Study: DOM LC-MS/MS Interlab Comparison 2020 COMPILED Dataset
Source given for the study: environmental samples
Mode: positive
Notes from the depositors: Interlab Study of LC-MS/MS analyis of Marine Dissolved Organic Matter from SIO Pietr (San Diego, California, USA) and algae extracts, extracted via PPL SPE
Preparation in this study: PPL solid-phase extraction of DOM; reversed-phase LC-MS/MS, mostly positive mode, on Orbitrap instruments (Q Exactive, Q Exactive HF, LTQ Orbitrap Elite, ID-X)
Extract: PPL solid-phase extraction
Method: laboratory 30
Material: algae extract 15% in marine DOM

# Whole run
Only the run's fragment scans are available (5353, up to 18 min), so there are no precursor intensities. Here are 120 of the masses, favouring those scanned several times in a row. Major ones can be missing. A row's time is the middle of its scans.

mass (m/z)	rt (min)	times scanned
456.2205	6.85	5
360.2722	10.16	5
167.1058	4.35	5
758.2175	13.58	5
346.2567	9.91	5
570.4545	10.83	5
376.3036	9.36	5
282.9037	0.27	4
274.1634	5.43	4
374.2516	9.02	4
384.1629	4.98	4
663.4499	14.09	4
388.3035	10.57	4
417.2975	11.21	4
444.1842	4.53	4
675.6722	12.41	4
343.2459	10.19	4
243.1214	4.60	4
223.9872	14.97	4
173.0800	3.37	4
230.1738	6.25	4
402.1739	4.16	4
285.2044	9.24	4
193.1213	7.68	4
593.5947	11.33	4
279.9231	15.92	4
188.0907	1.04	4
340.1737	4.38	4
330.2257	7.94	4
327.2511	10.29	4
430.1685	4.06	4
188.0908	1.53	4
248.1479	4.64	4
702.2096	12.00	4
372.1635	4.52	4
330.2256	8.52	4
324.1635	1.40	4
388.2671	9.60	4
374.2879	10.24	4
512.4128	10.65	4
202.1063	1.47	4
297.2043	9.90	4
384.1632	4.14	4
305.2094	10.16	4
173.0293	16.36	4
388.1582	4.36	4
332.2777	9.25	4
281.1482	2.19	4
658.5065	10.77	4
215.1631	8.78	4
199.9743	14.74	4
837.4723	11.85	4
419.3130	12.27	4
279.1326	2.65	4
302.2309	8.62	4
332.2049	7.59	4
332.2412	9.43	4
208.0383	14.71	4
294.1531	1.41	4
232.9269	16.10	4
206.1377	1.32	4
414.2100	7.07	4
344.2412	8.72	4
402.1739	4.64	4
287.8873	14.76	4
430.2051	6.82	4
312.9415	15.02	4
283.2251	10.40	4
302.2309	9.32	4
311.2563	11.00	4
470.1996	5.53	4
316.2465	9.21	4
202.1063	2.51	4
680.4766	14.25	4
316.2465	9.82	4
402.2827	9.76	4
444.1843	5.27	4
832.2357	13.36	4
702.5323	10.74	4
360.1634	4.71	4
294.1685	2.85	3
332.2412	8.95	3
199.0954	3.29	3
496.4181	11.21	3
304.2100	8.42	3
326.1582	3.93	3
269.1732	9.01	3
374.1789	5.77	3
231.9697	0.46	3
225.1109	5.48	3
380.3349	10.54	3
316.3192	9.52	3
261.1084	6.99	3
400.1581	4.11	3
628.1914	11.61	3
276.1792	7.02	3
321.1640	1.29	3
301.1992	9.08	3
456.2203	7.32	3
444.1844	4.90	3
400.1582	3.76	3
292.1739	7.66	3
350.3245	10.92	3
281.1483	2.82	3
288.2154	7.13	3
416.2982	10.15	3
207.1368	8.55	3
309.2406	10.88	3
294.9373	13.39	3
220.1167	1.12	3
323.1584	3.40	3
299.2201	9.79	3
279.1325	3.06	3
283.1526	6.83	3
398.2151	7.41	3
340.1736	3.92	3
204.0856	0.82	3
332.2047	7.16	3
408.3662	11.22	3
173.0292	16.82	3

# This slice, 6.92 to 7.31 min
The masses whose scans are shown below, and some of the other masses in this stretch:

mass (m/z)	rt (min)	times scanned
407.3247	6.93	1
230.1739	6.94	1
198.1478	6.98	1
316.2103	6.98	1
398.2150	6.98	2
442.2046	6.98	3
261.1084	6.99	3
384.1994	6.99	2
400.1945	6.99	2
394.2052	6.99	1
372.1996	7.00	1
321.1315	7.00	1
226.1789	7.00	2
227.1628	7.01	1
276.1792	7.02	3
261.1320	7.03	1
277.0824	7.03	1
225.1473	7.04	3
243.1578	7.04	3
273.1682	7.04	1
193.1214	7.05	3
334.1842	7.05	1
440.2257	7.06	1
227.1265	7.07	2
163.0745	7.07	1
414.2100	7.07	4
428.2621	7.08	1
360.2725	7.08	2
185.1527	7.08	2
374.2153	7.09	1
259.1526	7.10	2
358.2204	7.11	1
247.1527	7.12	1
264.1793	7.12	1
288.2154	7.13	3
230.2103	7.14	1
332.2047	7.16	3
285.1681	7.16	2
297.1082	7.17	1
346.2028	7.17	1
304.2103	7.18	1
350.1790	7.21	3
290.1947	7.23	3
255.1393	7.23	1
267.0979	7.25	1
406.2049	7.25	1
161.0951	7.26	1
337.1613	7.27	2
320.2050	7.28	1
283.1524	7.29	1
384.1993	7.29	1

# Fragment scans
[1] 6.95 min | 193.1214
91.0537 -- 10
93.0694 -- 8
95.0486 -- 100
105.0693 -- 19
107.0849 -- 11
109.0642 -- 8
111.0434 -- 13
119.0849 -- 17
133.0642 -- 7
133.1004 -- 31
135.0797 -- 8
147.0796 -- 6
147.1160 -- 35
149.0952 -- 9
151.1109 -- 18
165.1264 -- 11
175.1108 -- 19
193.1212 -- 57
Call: Composition C12H17O2+; not identified further.
Assigned peaks:
- m/z 91.0537 C7H7+
- m/z 93.0694 C7H9+
- m/z 95.0486 C6H7O+
- m/z 105.0693 C8H9+
- m/z 107.0849 C8H11+
- m/z 109.0642 C7H9O+
- m/z 111.0434 C6H7O2+
- m/z 119.0849 C9H11+
- m/z 133.0642 C9H9O+
- m/z 133.1004 C10H13+
- m/z 135.0797 C9H11O+
- m/z 147.0796 C10H11O+
- m/z 147.1160 C11H15+
- m/z 149.0952 C10H13O+
- m/z 151.1109 C10H15O+
- m/z 165.1264 C11H17O+
- m/z 175.1108 C12H15O+
- m/z 193.1212 C12H17O2+ (precursor)

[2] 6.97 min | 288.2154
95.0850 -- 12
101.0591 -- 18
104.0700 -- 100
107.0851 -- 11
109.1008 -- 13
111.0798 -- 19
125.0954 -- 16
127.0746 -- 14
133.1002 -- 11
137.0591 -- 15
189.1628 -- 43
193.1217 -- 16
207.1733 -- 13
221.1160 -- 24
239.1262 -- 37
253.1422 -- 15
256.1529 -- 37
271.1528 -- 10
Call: Composition C15H30NO4+; not identified further.
Assigned peaks:
- m/z 95.0850 C7H11+
- m/z 101.0591 C5H9O2+
- m/z 107.0851 C8H11+
- m/z 109.1008 C8H13+
- m/z 111.0798 C7H11O+
- m/z 125.0954 C8H13O+
- m/z 127.0746 C7H11O2+
- m/z 133.1002 C10H13+
- m/z 137.0591 C8H9O2+
- m/z 189.1628 C14H21+
- m/z 193.1217 C12H17O2+
- m/z 207.1733 C14H23O+

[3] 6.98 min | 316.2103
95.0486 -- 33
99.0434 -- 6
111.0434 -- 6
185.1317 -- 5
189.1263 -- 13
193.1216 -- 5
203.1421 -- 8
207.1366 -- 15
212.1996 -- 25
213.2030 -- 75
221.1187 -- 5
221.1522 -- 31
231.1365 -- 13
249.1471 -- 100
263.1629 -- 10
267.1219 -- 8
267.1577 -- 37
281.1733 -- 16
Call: Composition C16H30NO5+; not identified further.
Assigned peaks:
- m/z 95.0486 C6H7O+
- m/z 99.0434 C5H7O2+
- m/z 111.0434 C6H7O2+
- m/z 185.1317 C14H17+
- m/z 189.1263 C13H17O+
- m/z 203.1421 C14H19O+
- m/z 207.1366 C13H19O2+
- m/z 212.1996 C13H26NO+
- m/z 221.1522 C14H21O2+
- m/z 231.1365 C15H19O2+
- m/z 249.1471 C15H21O3+
- m/z 263.1629 C16H23O3+
- m/z 267.1577 C15H23O4+
- m/z 281.1733 C16H25O4+

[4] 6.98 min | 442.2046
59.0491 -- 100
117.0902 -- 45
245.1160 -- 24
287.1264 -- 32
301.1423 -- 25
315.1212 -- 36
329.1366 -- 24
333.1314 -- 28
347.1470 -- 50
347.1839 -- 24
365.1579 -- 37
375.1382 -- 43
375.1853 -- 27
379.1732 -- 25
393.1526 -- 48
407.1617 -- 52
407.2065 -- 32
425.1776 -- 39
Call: Composition C21H32NO9+; not identified further.
Assigned peaks:
- m/z 59.0491 C3H7O+
- m/z 117.0902 C6H13O2+
- m/z 245.1160 C15H17O3+
- m/z 301.1423 C18H21O4+
- m/z 315.1212 C18H19O5+
- m/z 329.1366 C19H21O5+
- m/z 333.1314 C18H21O6+
- m/z 347.1470 C19H23O6+
- m/z 347.1839 C20H27O5+
- m/z 365.1579 C19H25O7+
- m/z 379.1732 C20H27O7+
- m/z 393.1526 C20H25O8+
- m/z 425.1776 C21H29O9+

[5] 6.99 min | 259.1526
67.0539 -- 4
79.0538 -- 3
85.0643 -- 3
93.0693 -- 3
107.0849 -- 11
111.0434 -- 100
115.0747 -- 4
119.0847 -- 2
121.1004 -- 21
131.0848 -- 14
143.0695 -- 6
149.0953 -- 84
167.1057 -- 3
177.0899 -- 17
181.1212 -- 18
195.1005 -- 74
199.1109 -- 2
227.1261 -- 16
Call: Likely formula C13H22O5 ([M+H]+, ion C13H23O5+). Likely class: Fatty Acyls.
Possible structures for C13H22O5 [M+H]+ (probability):
- dimethyl 6-oxoundecanedioate, COC(=O)CCCCC(=O)CCCCC(=O)OC, p=13%
- something else, p=87%
Assigned peaks:
- m/z 107.0849 C8H11+
- m/z 111.0434 C6H7O2+
- m/z 115.0747 C6H11O2+
- m/z 121.1004 C9H13+
- m/z 131.0848 C10H11+
- m/z 143.0695 C7H11O3+
- m/z 149.0953 C10H13O+
- m/z 177.0899 C11H13O2+
- m/z 181.1212 C11H17O2+
- m/z 195.1005 C11H15O3+
- m/z 227.1261 C12H19O4+

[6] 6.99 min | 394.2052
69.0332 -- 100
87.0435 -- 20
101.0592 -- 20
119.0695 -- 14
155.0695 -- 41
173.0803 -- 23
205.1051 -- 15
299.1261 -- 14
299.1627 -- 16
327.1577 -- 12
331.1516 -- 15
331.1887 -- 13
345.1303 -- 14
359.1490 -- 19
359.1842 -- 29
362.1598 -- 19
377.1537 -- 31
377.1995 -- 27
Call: Tentative composition C17H32NO9+.

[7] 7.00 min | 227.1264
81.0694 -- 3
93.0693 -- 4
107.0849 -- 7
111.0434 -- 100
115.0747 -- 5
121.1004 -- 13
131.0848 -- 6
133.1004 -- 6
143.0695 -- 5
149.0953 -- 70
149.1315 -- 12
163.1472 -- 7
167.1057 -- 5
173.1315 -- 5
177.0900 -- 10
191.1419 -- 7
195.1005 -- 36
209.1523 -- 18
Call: Likely formula C12H18O4 ([M+H]+, ion C12H19O4+).
Assigned peaks:
- m/z 93.0693 C7H9+
- m/z 107.0849 C8H11+
- m/z 111.0434 C6H7O2+
- m/z 115.0747 C6H11O2+
- m/z 121.1004 C9H13+
- m/z 131.0848 C10H11+
- m/z 133.1004 C10H13+
- m/z 143.0695 C7H11O3+
- m/z 149.0953 C10H13O+
- m/z 149.1315 C11H17+
- m/z 167.1057 C10H15O2+
- m/z 177.0900 C11H13O2+
- m/z 195.1005 C11H15O3+

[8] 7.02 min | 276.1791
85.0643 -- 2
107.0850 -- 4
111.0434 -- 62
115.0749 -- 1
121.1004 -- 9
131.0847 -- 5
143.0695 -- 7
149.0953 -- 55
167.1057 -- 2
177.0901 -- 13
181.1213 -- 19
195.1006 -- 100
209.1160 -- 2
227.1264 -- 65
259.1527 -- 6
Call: Composition C13H26NO5+; not identified further. Likely class: Fatty Acyls.
Assigned peaks:
- m/z 107.0850 C8H11+
- m/z 111.0434 C6H7O2+
- m/z 121.1004 C9H13+
- m/z 131.0847 C10H11+
- m/z 143.0695 C7H11O3+
- m/z 149.0953 C10H13O+
- m/z 177.0901 C11H13O2+
- m/z 181.1213 C11H17O2+
- m/z 195.1006 C11H15O3+
- m/z 227.1264 C12H19O4+
- m/z 259.1527 C13H23O5+

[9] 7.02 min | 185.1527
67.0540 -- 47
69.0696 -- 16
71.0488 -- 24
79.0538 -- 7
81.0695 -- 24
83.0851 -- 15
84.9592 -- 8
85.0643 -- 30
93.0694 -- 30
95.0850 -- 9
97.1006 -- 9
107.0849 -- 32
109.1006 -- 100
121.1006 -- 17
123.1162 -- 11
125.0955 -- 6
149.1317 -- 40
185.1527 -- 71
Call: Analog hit: 3-hydroxy-4-decenoic acid | CCCCCC=CC(O)CC(=O)O | [M+H-H2O]+ | delta +16.0313 | +CH4. Ion formula C11H21O2+. The link is tentative.
Assigned peaks:
- m/z 67.0540 C5H7+
- m/z 69.0696 C5H9+
- m/z 71.0488 C4H7O+
- m/z 79.0538 C6H7+
- m/z 81.0695 C6H9+
- m/z 83.0851 C6H11+
- m/z 85.0643 C5H9O+
- m/z 93.0694 C7H9+
- m/z 95.0850 C7H11+
- m/z 97.1006 C7H13+
- m/z 107.0849 C8H11+
- m/z 109.1006 C8H13+
- m/z 121.1006 C9H13+
- m/z 123.1162 C9H15+
- m/z 125.0955 C8H13O+
- m/z 149.1317 C11H17+
- m/z 185.1527 C11H21O2+ (precursor)

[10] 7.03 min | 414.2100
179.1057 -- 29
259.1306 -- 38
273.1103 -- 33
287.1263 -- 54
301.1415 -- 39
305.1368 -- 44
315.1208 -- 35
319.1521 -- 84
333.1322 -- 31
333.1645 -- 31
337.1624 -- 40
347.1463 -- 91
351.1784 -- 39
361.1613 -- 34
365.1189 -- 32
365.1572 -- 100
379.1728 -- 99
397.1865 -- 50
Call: Likely formula C20H28O8 ([M+NH4]+, ion C20H32NO8+).
Assigned peaks:
- m/z 179.1057 C11H15O2+
- m/z 287.1263 C17H19O4+
- m/z 301.1415 C18H21O4+
- m/z 305.1368 C17H21O5+
- m/z 315.1208 C18H19O5+
- m/z 319.1521 C18H23O5+
- m/z 333.1322 C18H21O6+
- m/z 337.1624 C18H25O6+
- m/z 347.1463 C19H23O6+
- m/z 351.1784 C19H27O6+
- m/z 365.1572 C19H25O7+
- m/z 379.1728 C20H27O7+

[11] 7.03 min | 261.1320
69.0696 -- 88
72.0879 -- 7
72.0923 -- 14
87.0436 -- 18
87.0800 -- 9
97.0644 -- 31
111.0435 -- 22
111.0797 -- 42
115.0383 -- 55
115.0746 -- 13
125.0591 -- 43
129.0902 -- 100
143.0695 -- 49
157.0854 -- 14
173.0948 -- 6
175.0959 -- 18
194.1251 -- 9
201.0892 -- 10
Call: Likely formula C12H20O6 ([M+H]+, ion C12H21O6+).
Assigned peaks:
- m/z 69.0696 C5H9+
- m/z 87.0436 C4H7O2+
- m/z 87.0800 C5H11O+
- m/z 97.0644 C6H9O+
- m/z 111.0435 C6H7O2+
- m/z 111.0797 C7H11O+
- m/z 115.0383 C5H7O3+
- m/z 115.0746 C6H11O2+
- m/z 125.0591 C7H9O2+
- m/z 129.0902 C7H13O2+
- m/z 143.0695 C7H11O3+
- m/z 157.0854 C8H13O3+
- m/z 175.0959 C8H15O4+

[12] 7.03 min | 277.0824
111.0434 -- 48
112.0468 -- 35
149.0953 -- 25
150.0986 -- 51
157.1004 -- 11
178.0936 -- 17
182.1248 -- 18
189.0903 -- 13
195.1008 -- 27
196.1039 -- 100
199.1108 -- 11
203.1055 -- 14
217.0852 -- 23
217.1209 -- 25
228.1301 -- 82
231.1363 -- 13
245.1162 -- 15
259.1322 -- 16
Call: Tentative composition C13H18KO4+. Another ion of the same compound would help confirm this. Some main peaks are unassigned, so the spectrum may be mixed.

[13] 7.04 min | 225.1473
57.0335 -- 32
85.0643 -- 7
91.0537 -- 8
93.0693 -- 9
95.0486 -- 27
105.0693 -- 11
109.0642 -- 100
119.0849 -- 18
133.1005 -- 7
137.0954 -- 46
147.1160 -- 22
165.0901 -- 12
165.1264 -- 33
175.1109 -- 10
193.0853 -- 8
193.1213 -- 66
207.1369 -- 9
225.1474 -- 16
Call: Composition C13H21O3+; not identified further.
Assigned peaks:
- m/z 57.0335 C3H5O+
- m/z 85.0643 C5H9O+
- m/z 91.0537 C7H7+
- m/z 93.0693 C7H9+
- m/z 95.0486 C6H7O+
- m/z 105.0693 C8H9+
- m/z 109.0642 C7H9O+
- m/z 119.0849 C9H11+
- m/z 133.1005 C10H13+
- m/z 137.0954 C9H13O+
- m/z 147.1160 C11H15+
- m/z 165.0901 C10H13O2+
- m/z 165.1264 C11H17O+
- m/z 175.1109 C12H15O+
- m/z 193.1213 C12H17O2+
- m/z 207.1369 C13H19O2+
- m/z 225.1474 C13H21O3+ (precursor)

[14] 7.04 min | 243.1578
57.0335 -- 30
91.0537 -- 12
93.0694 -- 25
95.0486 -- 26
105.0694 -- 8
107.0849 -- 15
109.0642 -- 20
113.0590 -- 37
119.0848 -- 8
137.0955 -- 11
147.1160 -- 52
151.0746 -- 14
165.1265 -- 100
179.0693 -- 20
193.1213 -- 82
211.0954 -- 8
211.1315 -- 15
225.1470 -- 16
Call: Likely formula C13H22O4 ([M+H]+, ion C13H23O4+).
Assigned peaks:
- m/z 57.0335 C3H5O+
- m/z 91.0537 C7H7+
- m/z 93.0694 C7H9+
- m/z 95.0486 C6H7O+
- m/z 105.0694 C8H9+
- m/z 107.0849 C8H11+
- m/z 109.0642 C7H9O+
- m/z 113.0590 C6H9O2+
- m/z 119.0848 C9H11+
- m/z 137.0955 C9H13O+
- m/z 147.1160 C11H15+
- m/z 165.1265 C11H17O+
- m/z 193.1213 C12H17O2+
- m/z 211.1315 C12H19O3+
- m/z 225.1470 C13H21O3+

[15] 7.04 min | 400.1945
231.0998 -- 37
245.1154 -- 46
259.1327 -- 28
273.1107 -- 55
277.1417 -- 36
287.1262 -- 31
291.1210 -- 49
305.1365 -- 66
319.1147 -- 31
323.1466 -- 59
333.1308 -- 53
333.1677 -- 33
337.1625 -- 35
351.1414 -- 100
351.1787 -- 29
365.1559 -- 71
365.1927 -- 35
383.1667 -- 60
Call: Likely formula C19H26O8 ([M+NH4]+, ion C19H30NO8+).
Assigned peaks:
- m/z 273.1107 C16H17O4+
- m/z 277.1417 C16H21O4+
- m/z 287.1262 C17H19O4+
- m/z 291.1210 C16H19O5+
- m/z 305.1365 C17H21O5+
- m/z 323.1466 C17H23O6+
- m/z 333.1308 C18H21O6+
- m/z 337.1625 C18H25O6+
- m/z 351.1414 C18H23O7+
- m/z 383.1667 C19H27O8+

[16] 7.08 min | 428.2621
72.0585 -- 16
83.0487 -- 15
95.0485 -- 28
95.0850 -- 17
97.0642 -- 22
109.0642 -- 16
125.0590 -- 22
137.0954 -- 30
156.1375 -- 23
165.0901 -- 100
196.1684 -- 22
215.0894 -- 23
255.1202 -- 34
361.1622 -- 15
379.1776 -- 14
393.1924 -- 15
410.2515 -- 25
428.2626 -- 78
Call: Tentative composition C22H38NO7+.
Assigned peaks:
- m/z 83.0487 C5H7O+
- m/z 95.0485 C6H7O+
- m/z 95.0850 C7H11+
- m/z 97.0642 C6H9O+
- m/z 109.0642 C7H9O+
- m/z 125.0590 C7H9O2+
- m/z 137.0954 C9H13O+
- m/z 156.1375 C9H18NO+
- m/z 165.0901 C10H13O2+
- m/z 196.1684 C12H22NO+
- m/z 215.0894 C10H15O5+
- m/z 410.2515 C22H36NO6+
- m/z 428.2626 C22H38NO7+ (precursor)

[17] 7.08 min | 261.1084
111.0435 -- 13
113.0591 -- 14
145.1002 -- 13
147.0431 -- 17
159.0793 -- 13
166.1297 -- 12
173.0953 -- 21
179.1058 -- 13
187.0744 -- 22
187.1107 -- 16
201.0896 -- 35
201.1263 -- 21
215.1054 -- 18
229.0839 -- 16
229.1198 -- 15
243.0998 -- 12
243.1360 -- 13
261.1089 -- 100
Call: Tentative composition C13H18NaO4+.
Assigned peaks:
- m/z 111.0435 C6H7O2+
- m/z 113.0591 C6H9O2+
- m/z 145.1002 C11H13+
- m/z 147.0431 C9H7O2+
- m/z 159.0793 C11H11O+
- m/z 173.0953 C12H13O+
- m/z 179.1058 C11H15O2+
- m/z 187.0744 C12H11O2+
- m/z 187.1107 C13H15O+
- m/z 201.0896 C13H13O2+
- m/z 261.1089 C13H18NaO4+ (precursor)

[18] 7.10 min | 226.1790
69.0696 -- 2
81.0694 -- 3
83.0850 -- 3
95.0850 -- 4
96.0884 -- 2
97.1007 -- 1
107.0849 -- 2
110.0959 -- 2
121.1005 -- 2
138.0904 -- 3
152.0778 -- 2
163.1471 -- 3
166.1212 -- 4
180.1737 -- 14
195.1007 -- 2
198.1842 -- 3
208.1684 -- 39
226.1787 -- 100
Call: Composition C13H24NO2+; not identified further.
Assigned peaks:
- m/z 81.0694 C6H9+
- m/z 83.0850 C6H11+
- m/z 95.0850 C7H11+
- m/z 107.0849 C8H11+
- m/z 110.0959 C7H12N+
- m/z 121.1005 C9H13+
- m/z 138.0904 C8H12NO+
- m/z 163.1471 C12H19+
- m/z 166.1212 C10H16NO+
- m/z 180.1737 C12H22N+
- m/z 198.1842 C12H24NO+
- m/z 208.1684 C13H22NO+
- m/z 226.1787 C13H24NO2+ (precursor)

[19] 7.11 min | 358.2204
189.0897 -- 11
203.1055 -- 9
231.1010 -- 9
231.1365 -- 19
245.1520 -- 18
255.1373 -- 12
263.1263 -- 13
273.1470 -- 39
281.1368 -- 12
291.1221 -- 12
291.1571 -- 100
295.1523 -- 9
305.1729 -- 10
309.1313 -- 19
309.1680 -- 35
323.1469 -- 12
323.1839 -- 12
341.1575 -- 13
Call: Likely formula C18H28O6 ([M+NH4]+, ion C18H32NO6+).
Assigned peaks:
- m/z 189.0897 C12H13O2+
- m/z 231.1365 C15H19O2+
- m/z 245.1520 C16H21O2+
- m/z 255.1373 C17H19O2+
- m/z 263.1263 C15H19O4+
- m/z 273.1470 C17H21O3+
- m/z 281.1368 C15H21O5+
- m/z 291.1571 C17H23O4+
- m/z 295.1523 C16H23O5+
- m/z 305.1729 C18H25O4+
- m/z 309.1680 C17H25O5+
- m/z 323.1839 C18H27O5+

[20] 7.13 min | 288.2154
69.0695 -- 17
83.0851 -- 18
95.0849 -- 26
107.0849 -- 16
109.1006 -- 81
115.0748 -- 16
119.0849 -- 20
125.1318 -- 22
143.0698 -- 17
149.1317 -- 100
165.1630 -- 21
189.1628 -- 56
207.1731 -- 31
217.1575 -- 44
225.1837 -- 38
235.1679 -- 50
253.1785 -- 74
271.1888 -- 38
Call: Likely formula C15H26O4 ([M+NH4]+, ion C15H30NO4+).
Assigned peaks:
- m/z 69.0695 C5H9+
- m/z 83.0851 C6H11+
- m/z 95.0849 C7H11+
- m/z 107.0849 C8H11+
- m/z 109.1006 C8H13+
- m/z 115.0748 C6H11O2+
- m/z 119.0849 C9H11+
- m/z 125.1318 C9H17+
- m/z 143.0698 C7H11O3+
- m/z 149.1317 C11H17+
- m/z 165.1630 C12H21+
- m/z 189.1628 C14H21+
- m/z 207.1731 C14H23O+
- m/z 217.1575 C15H21O+
- m/z 225.1837 C14H25O2+
- m/z 235.1679 C15H23O2+
- m/z 253.1785 C15H25O3+
- m/z 271.1888 C15H27O4+

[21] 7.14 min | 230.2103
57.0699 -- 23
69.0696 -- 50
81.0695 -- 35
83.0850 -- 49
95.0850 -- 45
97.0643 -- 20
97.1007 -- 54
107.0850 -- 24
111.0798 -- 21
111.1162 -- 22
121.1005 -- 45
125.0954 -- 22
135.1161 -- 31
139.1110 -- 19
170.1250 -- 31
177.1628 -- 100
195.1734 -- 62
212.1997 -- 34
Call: Composition C13H28NO2+; not identified further. Likely class: Fatty Acyls.
Assigned peaks:
- m/z 57.0699 C4H9+
- m/z 69.0696 C5H9+
- m/z 81.0695 C6H9+
- m/z 83.0850 C6H11+
- m/z 95.0850 C7H11+
- m/z 97.0643 C6H9O+
- m/z 97.1007 C7H13+
- m/z 107.0850 C8H11+
- m/z 111.0798 C7H11O+
- m/z 111.1162 C8H15+
- m/z 121.1005 C9H13+
- m/z 125.0954 C8H13O+
- m/z 135.1161 C10H15+
- m/z 177.1628 C13H21+
- m/z 195.1734 C13H23O+
- m/z 212.1997 C13H26NO+

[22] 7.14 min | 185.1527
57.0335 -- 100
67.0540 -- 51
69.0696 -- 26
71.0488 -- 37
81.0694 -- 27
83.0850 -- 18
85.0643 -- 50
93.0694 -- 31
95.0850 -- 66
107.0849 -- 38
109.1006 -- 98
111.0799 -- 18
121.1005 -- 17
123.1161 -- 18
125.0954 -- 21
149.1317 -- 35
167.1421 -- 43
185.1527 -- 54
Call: Likely formula C11H20O2 ([M+H]+, ion C11H21O2+).
Assigned peaks:
- m/z 57.0335 C3H5O+
- m/z 67.0540 C5H7+
- m/z 69.0696 C5H9+
- m/z 71.0488 C4H7O+
- m/z 81.0694 C6H9+
- m/z 83.0850 C6H11+
- m/z 85.0643 C5H9O+
- m/z 93.0694 C7H9+
- m/z 95.0850 C7H11+
- m/z 107.0849 C8H11+
- m/z 109.1006 C8H13+
- m/z 111.0799 C7H11O+
- m/z 121.1005 C9H13+
- m/z 123.1161 C9H15+
- m/z 125.0954 C8H13O+
- m/z 149.1317 C11H17+
- m/z 167.1421 C11H19O+
- m/z 185.1527 C11H21O2+ (precursor)

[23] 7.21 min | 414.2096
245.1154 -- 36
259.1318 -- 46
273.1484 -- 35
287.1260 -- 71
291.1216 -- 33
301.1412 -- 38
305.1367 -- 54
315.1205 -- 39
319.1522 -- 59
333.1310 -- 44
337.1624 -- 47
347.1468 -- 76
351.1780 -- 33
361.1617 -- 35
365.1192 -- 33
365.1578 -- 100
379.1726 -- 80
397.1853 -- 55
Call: Likely formula C20H28O8 ([M+NH4]+, ion C20H32NO8+).
Assigned peaks:
- m/z 287.1260 C17H19O4+
- m/z 301.1412 C18H21O4+
- m/z 305.1367 C17H21O5+
- m/z 315.1205 C18H19O5+
- m/z 319.1522 C18H23O5+
- m/z 333.1310 C18H21O6+
- m/z 337.1624 C18H25O6+
- m/z 347.1468 C19H23O6+
- m/z 351.1780 C19H27O6+
- m/z 361.1617 C20H25O6+
- m/z 365.1578 C19H25O7+
- m/z 379.1726 C20H27O7+

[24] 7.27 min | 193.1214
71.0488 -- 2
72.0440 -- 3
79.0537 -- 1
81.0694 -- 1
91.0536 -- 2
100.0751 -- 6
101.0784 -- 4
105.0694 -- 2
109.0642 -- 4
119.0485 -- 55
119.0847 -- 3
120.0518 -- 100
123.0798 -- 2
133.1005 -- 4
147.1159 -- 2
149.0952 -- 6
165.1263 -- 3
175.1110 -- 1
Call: Composition C12H17O2+; not identified further.

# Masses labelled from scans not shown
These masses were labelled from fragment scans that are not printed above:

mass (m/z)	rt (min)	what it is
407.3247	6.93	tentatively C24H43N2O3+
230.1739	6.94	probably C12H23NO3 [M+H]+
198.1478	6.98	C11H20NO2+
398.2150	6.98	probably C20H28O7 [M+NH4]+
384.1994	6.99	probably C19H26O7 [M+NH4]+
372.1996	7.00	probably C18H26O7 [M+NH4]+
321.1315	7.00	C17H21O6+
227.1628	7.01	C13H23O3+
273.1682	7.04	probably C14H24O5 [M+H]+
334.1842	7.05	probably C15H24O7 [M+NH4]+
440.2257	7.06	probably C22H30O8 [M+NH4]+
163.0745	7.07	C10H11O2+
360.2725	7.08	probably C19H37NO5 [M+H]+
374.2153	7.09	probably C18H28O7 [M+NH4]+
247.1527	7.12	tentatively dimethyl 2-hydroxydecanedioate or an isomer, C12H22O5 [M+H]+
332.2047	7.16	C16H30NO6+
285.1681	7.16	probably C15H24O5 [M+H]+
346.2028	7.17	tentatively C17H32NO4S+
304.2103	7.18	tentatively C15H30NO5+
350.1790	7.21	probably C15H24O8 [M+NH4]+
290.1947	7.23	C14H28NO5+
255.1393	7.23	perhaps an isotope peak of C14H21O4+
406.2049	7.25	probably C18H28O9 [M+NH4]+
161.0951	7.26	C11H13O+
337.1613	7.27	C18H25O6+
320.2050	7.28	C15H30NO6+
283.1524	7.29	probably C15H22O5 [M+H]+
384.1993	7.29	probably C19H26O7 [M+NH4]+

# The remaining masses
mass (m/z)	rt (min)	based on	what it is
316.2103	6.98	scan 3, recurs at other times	C16H30NO5+ (perhaps background, or a peak's tail)
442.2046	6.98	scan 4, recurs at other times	C21H32NO9+ (perhaps background, or a peak's tail)
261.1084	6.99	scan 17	tentatively C13H18NaO4+
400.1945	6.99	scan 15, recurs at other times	probably C19H26O8 [M+NH4]+ (perhaps background, or a peak's tail)
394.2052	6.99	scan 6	tentatively C17H32NO9+
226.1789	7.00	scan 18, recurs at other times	C13H24NO2+ (perhaps background, or a peak's tail)
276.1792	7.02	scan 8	C13H26NO5+
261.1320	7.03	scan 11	probably C12H20O6 [M+H]+
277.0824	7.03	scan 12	tentatively C13H18KO4+ (the spectrum may be mixed)
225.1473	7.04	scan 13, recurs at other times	C13H21O3+ (perhaps background, or a peak's tail)
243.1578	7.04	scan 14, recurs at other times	probably C13H22O4 [M+H]+ (perhaps background, or a peak's tail)
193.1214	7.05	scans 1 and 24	C12H17O2+
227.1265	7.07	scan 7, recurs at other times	probably C12H18O4 [M+H]+ (perhaps background, or a peak's tail)
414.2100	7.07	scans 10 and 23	probably C20H28O8 [M+NH4]+
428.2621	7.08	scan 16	tentatively C22H38NO7+
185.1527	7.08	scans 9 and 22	probably C11H20O2 [M+H]+
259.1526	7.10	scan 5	probably C13H22O5 [M+H]+
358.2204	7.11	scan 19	probably C18H28O6 [M+NH4]+
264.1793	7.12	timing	probably [M+NH4]+ of the molecule that gives 247.1527 (tentatively dimethyl 2-hydroxydecanedioate or an isomer)
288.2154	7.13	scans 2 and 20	probably C15H26O4 [M+NH4]+
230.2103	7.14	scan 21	C13H28NO2+
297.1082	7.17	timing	probably [M+K]+ of the molecule that gives 259.1526 (C13H22O5)
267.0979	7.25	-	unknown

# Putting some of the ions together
- At 7.10 min, 2 masses probably come from one molecule, C13H22O5: 259.1526 [M+H]+ and 297.1082 [M+K]+.
- At 7.12 min, 2 masses probably come from one molecule, tentatively dimethyl 2-hydroxydecanedioate or an isomer (C12H22O5): 247.1527 [M+H]+ and 264.1793 [M+NH4]+.